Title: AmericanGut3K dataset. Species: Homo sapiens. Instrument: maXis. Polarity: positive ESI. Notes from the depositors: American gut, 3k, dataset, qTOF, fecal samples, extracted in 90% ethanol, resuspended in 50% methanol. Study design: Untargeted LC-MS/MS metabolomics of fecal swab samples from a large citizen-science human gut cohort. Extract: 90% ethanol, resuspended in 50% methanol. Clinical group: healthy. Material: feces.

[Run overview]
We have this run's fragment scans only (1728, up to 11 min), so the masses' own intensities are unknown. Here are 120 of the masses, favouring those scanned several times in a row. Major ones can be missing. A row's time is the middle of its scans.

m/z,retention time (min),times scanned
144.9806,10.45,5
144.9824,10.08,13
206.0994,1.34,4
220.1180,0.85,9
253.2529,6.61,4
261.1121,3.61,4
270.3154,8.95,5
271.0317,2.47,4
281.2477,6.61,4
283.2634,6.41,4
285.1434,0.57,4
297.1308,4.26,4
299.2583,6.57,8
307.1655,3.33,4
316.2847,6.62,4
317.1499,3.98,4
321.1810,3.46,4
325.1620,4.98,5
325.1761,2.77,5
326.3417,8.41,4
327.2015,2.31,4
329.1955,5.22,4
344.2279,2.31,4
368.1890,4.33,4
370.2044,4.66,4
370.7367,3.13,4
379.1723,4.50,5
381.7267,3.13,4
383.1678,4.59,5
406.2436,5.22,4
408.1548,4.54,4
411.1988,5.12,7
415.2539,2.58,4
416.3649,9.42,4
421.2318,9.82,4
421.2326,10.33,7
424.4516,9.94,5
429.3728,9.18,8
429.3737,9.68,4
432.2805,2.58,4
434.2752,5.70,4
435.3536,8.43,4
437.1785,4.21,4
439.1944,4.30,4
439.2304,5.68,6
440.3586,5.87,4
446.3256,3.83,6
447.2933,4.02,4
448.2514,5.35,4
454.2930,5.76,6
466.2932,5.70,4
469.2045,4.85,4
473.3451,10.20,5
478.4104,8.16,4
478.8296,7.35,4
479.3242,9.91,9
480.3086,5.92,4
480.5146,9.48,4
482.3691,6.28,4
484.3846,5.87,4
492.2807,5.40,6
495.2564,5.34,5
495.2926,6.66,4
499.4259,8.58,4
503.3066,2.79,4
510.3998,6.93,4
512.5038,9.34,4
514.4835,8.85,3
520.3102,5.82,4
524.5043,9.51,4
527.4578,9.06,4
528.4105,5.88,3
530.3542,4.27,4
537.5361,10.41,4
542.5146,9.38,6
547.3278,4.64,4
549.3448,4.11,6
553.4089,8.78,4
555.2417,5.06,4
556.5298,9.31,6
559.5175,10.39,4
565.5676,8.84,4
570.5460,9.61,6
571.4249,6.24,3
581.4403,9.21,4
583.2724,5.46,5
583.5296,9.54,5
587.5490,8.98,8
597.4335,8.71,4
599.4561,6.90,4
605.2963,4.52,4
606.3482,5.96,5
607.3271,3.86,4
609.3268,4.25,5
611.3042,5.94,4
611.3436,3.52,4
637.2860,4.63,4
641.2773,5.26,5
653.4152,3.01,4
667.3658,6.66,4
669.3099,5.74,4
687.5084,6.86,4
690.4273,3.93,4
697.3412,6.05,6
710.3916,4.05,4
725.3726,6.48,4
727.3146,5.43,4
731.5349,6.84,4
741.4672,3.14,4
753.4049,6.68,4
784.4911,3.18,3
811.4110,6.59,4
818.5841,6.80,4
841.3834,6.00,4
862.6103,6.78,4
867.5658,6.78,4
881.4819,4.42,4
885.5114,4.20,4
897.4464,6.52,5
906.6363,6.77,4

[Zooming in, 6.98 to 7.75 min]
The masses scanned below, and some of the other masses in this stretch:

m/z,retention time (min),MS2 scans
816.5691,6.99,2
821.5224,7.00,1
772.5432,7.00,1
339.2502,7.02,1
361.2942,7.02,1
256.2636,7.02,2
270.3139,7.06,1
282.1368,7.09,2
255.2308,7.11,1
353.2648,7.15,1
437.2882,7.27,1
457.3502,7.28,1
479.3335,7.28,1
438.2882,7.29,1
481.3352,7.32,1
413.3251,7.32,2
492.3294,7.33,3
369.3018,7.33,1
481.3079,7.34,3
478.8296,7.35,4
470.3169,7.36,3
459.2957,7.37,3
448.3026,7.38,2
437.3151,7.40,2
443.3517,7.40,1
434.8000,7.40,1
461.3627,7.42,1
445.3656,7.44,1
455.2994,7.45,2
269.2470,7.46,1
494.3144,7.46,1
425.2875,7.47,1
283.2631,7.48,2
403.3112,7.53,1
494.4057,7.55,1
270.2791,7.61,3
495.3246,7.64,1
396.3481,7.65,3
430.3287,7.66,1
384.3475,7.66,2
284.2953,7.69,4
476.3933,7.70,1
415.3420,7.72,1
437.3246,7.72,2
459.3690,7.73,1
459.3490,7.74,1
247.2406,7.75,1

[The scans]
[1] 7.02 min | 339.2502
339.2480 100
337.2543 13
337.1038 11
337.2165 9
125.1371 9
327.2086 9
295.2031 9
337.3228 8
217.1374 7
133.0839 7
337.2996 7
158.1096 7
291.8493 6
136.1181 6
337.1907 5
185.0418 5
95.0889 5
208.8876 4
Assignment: Best ion formula, uncertain: C18H36NaO4+. A better scan would help confirm this.

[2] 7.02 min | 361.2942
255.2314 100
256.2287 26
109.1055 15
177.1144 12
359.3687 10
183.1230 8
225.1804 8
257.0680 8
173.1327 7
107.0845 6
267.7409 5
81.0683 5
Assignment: Likely formula C20H40O5 ([M+H]+, ion C20H41O5+).
Structure candidates for C20H40O5 [M+H]+, most likely first: 2-[2-(2-hydroxyethoxy)ethoxy]ethyl tetradecanoate, CCCCCCCCCCCCCC(=O)OCCOCCOCCO: 46%; [(4R,6R)-4-hydroxy-1,1-dimethoxypentadecan-6-yl] propanoate, CCCCCCCCCC(CC(O)CCC(OC)OC)OC(=O)CC: 4%; CC(C)C(=O)OCC(C)(C)C(O)C(C)CC(O)C(C)(C)C(O)C(C)C: 4%; other: 46%
Assigned peaks: m/z 107.0845 C8H11+; m/z 173.1327 C13H17+; m/z 255.2314 C16H31O2+

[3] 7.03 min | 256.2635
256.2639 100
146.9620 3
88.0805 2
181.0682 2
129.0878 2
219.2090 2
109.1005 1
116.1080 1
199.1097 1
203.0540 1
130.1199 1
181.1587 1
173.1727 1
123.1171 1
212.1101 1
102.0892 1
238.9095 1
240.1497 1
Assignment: Best ion formula, uncertain: C16H34NO+.

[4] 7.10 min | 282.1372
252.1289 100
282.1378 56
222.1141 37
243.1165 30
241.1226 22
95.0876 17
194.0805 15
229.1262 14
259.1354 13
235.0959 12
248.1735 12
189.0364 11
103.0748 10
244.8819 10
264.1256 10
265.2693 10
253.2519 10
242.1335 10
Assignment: Losses from the precursor: H2O to 264.1256.

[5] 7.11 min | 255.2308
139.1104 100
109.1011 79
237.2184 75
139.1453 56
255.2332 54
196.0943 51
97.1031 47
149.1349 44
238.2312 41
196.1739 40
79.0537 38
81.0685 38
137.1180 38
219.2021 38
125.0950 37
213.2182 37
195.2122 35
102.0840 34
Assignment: The ion is C16H31O2+. Some main peaks are unassigned, so the spectrum may be mixed.

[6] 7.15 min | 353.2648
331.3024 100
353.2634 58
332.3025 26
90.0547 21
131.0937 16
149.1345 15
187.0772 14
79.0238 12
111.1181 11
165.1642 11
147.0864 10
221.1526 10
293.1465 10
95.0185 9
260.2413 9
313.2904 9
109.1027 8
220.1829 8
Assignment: Best ion formula, uncertain: C19H38NaO4+. This ion alone may not settle the call. Some main peaks are unassigned, so the spectrum may be mixed.

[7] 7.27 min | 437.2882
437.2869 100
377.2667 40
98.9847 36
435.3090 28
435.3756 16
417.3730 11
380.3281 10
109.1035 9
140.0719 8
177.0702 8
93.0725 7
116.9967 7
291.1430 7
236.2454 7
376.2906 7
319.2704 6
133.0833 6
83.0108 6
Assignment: Best ion formula, uncertain: C23H42NaO6+. A better scan would help confirm this.

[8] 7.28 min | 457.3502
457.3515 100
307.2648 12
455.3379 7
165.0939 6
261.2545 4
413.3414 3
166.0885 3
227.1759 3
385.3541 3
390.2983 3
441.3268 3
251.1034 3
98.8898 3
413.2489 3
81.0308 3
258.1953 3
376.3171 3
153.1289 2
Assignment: Best ion formula, uncertain: C26H49O6+. A better scan would help confirm this.

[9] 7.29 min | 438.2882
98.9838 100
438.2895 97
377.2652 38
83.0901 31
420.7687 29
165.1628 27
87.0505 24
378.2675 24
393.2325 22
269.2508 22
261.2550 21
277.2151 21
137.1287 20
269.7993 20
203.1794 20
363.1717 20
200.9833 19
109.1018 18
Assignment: Losses from the precursor: C2H4O2 to 378.2675. By mass alone: 165.1628 C12H21+, 109.1018 C8H13+.

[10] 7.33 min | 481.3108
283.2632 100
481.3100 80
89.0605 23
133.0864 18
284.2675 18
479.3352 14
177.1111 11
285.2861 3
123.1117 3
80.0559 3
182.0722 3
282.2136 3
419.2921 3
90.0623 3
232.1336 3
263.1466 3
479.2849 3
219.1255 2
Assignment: Best ion formula, uncertain: C25H46NaO7+. This spectrum alone may not be enough to confirm it.
Assigned peaks: m/z 283.2632 C18H35O2+; m/z 481.3100 precursor

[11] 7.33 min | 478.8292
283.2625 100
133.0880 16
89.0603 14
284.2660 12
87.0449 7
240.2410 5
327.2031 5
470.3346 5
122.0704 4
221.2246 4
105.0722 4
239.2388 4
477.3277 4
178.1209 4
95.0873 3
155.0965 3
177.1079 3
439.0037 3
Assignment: By mass alone: 89.0603 C4H9O2+, 87.0449 C4H7O2+.

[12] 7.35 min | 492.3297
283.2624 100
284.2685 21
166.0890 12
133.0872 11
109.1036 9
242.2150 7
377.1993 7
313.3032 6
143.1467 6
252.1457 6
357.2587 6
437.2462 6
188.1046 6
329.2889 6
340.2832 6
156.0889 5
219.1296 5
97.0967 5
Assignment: Best ion formula, uncertain: C28H46NO6+. A better scan would help confirm this.
Assigned peaks: m/z 283.2624 C18H35O2+; m/z 340.2832 C20H38NO3+; m/z 357.2587 C27H33+

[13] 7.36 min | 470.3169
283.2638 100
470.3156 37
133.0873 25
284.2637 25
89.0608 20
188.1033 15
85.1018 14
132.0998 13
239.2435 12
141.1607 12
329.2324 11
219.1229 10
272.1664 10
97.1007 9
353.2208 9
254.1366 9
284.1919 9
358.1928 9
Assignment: By mass alone: 97.1007 C7H13+, 85.1018 C6H13+.

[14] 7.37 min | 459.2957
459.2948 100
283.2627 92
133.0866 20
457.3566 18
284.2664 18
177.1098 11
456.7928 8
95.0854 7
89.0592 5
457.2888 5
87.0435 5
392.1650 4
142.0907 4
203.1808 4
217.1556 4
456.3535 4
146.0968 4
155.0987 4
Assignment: Best ion formula, uncertain: C24H43O8+. A better scan would help confirm this.
Assigned peaks: m/z 87.0435 C4H7O2+; m/z 89.0592 C4H9O2+; m/z 95.0854 C7H11+; m/z 133.0866 C6H13O3+; m/z 283.2627 C18H35O2+; m/z 459.2948 precursor

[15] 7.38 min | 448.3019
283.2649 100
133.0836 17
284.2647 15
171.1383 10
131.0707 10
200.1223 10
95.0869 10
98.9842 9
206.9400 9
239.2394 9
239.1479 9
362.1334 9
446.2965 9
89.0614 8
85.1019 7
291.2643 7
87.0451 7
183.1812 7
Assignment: By mass alone: 171.1383 C10H19O2+, 131.0707 C6H11O3+, 85.1019 C6H13+.

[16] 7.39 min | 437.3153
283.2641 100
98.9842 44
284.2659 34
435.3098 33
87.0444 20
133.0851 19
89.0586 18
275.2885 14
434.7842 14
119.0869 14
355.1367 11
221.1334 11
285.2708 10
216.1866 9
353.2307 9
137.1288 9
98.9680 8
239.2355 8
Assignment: By mass alone: 89.0586 C4H9O2+, 87.0444 C4H7O2+. Often a marker: 89.0586 (polyethylene glycol unit); isomers are possible.

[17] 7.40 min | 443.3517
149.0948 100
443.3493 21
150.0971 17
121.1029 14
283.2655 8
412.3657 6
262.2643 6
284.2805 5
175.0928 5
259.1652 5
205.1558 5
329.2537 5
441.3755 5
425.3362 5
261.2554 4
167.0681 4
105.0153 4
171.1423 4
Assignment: The ion is C29H47O3+.
Assigned peaks: m/z 149.0948 C10H13O+; m/z 261.2554 C19H33+; m/z 443.3493 precursor

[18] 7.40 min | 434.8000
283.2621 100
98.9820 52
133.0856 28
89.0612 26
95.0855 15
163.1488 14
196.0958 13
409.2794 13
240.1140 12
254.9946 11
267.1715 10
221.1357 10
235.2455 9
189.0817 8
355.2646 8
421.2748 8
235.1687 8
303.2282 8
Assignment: By mass alone: 163.1488 C12H19+, 95.0855 C7H11+.

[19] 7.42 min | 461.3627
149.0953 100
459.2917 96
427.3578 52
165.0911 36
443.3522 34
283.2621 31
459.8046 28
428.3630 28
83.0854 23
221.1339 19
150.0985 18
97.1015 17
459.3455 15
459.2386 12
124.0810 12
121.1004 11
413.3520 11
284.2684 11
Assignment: The ion is C29H49O4+.

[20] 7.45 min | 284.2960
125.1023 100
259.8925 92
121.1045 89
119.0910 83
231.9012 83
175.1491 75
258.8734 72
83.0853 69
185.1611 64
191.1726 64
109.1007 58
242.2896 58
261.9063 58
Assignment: Best ion formula, uncertain: C18H38NO+. A better scan would help confirm this.

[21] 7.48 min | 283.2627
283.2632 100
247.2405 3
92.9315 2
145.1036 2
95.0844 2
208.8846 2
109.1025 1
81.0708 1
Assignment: Likely formula C18H34O2 ([M+H]+, ion C18H35O2+).

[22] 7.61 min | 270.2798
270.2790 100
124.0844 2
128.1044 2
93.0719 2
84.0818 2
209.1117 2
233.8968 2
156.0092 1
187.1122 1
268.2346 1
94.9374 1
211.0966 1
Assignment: The ion is C17H36NO+. A better scan would help confirm this.

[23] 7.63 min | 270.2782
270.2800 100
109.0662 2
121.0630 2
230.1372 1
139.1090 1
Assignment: Best ion formula, uncertain: C17H36NO+. A better scan would help confirm this.

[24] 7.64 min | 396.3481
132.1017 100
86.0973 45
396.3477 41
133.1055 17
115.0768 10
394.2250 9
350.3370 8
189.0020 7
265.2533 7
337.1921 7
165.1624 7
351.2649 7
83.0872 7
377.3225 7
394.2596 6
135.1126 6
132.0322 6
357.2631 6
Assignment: A weak lead: FA 18:1 amide of leucine, C24H45NO3, [M+H]+. A better scan would help confirm this.
Assigned peaks: m/z 86.0973 C5H12N+; m/z 132.1017 C6H14NO2+; m/z 165.1624 C12H21+; m/z 265.2533 C18H33O+; m/z 396.3477 precursor

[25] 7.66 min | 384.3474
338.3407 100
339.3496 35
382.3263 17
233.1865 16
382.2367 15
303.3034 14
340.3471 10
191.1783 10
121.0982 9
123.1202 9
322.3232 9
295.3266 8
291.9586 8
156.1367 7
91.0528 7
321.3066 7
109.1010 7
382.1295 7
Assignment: Likely formula C23H45NO3 ([M+H]+, ion C23H46NO3+).
Structure candidates for C23H45NO3 [M+H]+, most likely first: 5-(octadecylamino)-5-oxopentanoic acid, CCCCCCCCCCCCCCCCCCNC(=O)CCCC(=O)O: 20%; other: 80%
Assigned peaks: m/z 109.1010 C8H13+; m/z 191.1783 C14H23+; m/z 303.3034 C22H39+; m/z 338.3407 C22H44NO+ (CH2O2 lost)

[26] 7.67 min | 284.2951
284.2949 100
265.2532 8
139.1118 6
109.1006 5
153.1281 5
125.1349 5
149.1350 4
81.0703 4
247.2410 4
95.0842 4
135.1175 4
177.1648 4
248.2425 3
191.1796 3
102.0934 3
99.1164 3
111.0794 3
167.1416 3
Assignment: Best ion formula, uncertain: C18H38NO+.

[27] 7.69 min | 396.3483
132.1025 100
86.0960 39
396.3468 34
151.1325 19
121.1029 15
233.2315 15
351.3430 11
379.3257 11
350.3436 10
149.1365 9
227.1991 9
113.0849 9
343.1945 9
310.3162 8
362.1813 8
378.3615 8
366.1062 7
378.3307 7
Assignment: A weak lead: FA 18:1 amide of leucine, C24H45NO3, [M+H]+.
Assigned peaks: m/z 86.0960 C5H12N+; m/z 132.1025 C6H14NO2+; m/z 227.1991 C14H27O2+; m/z 396.3468 precursor

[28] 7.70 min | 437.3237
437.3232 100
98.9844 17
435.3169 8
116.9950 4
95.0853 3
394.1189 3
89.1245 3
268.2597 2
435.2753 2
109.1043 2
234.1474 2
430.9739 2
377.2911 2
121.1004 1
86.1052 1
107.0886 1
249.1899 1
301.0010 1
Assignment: Best ion formula, uncertain: C24H46NaO5+. This ion alone may not settle the call.
Assigned peaks: m/z 95.0853 C7H11+; m/z 121.1004 C9H13+

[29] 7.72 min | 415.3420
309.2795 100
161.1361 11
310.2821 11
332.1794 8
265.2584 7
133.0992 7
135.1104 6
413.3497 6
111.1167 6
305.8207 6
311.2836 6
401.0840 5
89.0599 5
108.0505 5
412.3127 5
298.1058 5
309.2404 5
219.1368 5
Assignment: Likely 2-[2-(2-hydroxyethoxy)ethoxy]ethyl (Z)-octadec-9-enoate, CCCCCCCCC=CCCCCCCCC(=O)OCCOCCOCCO or a close isomer (C24H46O5, [M+H]+). Class: Fatty Acyls.
Assigned peaks: m/z 111.1167 C8H15+; m/z 219.1368 C14H19O2+; m/z 309.2795 C20H37O2+

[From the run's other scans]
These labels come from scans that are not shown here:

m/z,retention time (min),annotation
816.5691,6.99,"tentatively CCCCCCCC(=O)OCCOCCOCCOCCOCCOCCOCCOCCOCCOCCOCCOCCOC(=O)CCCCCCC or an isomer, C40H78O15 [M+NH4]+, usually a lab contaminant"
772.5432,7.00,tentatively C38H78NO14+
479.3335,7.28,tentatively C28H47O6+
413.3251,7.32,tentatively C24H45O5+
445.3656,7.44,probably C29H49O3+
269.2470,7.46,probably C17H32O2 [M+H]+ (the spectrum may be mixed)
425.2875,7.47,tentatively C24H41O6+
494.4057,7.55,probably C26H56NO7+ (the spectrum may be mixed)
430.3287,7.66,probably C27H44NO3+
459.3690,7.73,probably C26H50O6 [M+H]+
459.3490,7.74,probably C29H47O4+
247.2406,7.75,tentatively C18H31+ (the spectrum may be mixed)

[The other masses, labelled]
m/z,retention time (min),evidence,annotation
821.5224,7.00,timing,"probably [M+Na]+ of the molecule that gives 816.5691 (C40H78O15), usually a lab contaminant"
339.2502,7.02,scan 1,tentatively C18H36NaO4+
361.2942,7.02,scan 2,probably C20H40O5 [M+H]+
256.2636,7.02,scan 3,tentatively C16H34NO+
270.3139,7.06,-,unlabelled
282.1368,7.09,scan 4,unlabelled
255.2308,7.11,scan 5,probably C16H31O2+ (the spectrum may be mixed)
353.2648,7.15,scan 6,tentatively C19H38NaO4+ (the spectrum may be mixed)
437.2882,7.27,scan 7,tentatively C23H42NaO6+
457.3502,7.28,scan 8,tentatively C26H49O6+
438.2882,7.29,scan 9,unlabelled
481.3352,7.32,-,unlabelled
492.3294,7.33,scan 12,tentatively C28H46NO6+
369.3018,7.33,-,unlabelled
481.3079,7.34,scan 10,tentatively C25H46NaO7+
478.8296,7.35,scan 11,unlabelled
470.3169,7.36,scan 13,unlabelled
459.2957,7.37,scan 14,tentatively C24H43O8+
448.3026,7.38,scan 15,unlabelled
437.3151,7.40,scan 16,unlabelled
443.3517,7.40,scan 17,C29H47O3+
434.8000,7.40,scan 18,unlabelled
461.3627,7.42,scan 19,probably C29H49O4+
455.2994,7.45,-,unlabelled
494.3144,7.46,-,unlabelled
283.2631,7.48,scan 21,probably C18H34O2 [M+H]+
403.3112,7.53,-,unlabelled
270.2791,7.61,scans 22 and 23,probably C17H36NO+
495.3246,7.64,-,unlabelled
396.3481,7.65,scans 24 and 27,"tentatively FA 18:1 amide of leucine, C24H45NO3 [M+H]+"
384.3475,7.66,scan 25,probably C23H45NO3 [M+H]+
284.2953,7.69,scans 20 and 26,tentatively C18H38NO+
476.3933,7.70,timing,probably [M+NH4]+ of the molecule that gives 459.3690 (C26H50O6)
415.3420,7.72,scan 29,"likely 2-[2-(2-hydroxyethoxy)ethoxy]ethyl (Z)-octadec-9-enoate or an isomer, C24H46O5 [M+H]+, usually a lab contaminant"
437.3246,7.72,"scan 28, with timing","probably [M+Na]+ of the molecule that gives 415.3420 (C24H46O5), usually a lab contaminant"

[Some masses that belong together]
- At 6.99 min, 2 masses probably come from one molecule, tentatively CCCCCCCC(=O)OCCOCCOCCOCCOCCOCCOCCOCCOCCOCCOCCOCCOC(=O)CCCCCCC or an isomer (C40H78O15), usually a lab contaminant: 816.5691 [M+NH4]+ and 821.5224 [M+Na]+.
- At 7.72 min, 2 masses probably come from one molecule, likely 2-[2-(2-hydroxyethoxy)ethoxy]ethyl (Z)-octadec-9-enoate or an isomer (C24H46O5), usually a lab contaminant: 415.3420 [M+H]+ and 437.3246 [M+Na]+.
- At 7.73 min, 2 masses probably come from one molecule, C26H50O6: 459.3690 [M+H]+ and 476.3933 [M+NH4]+.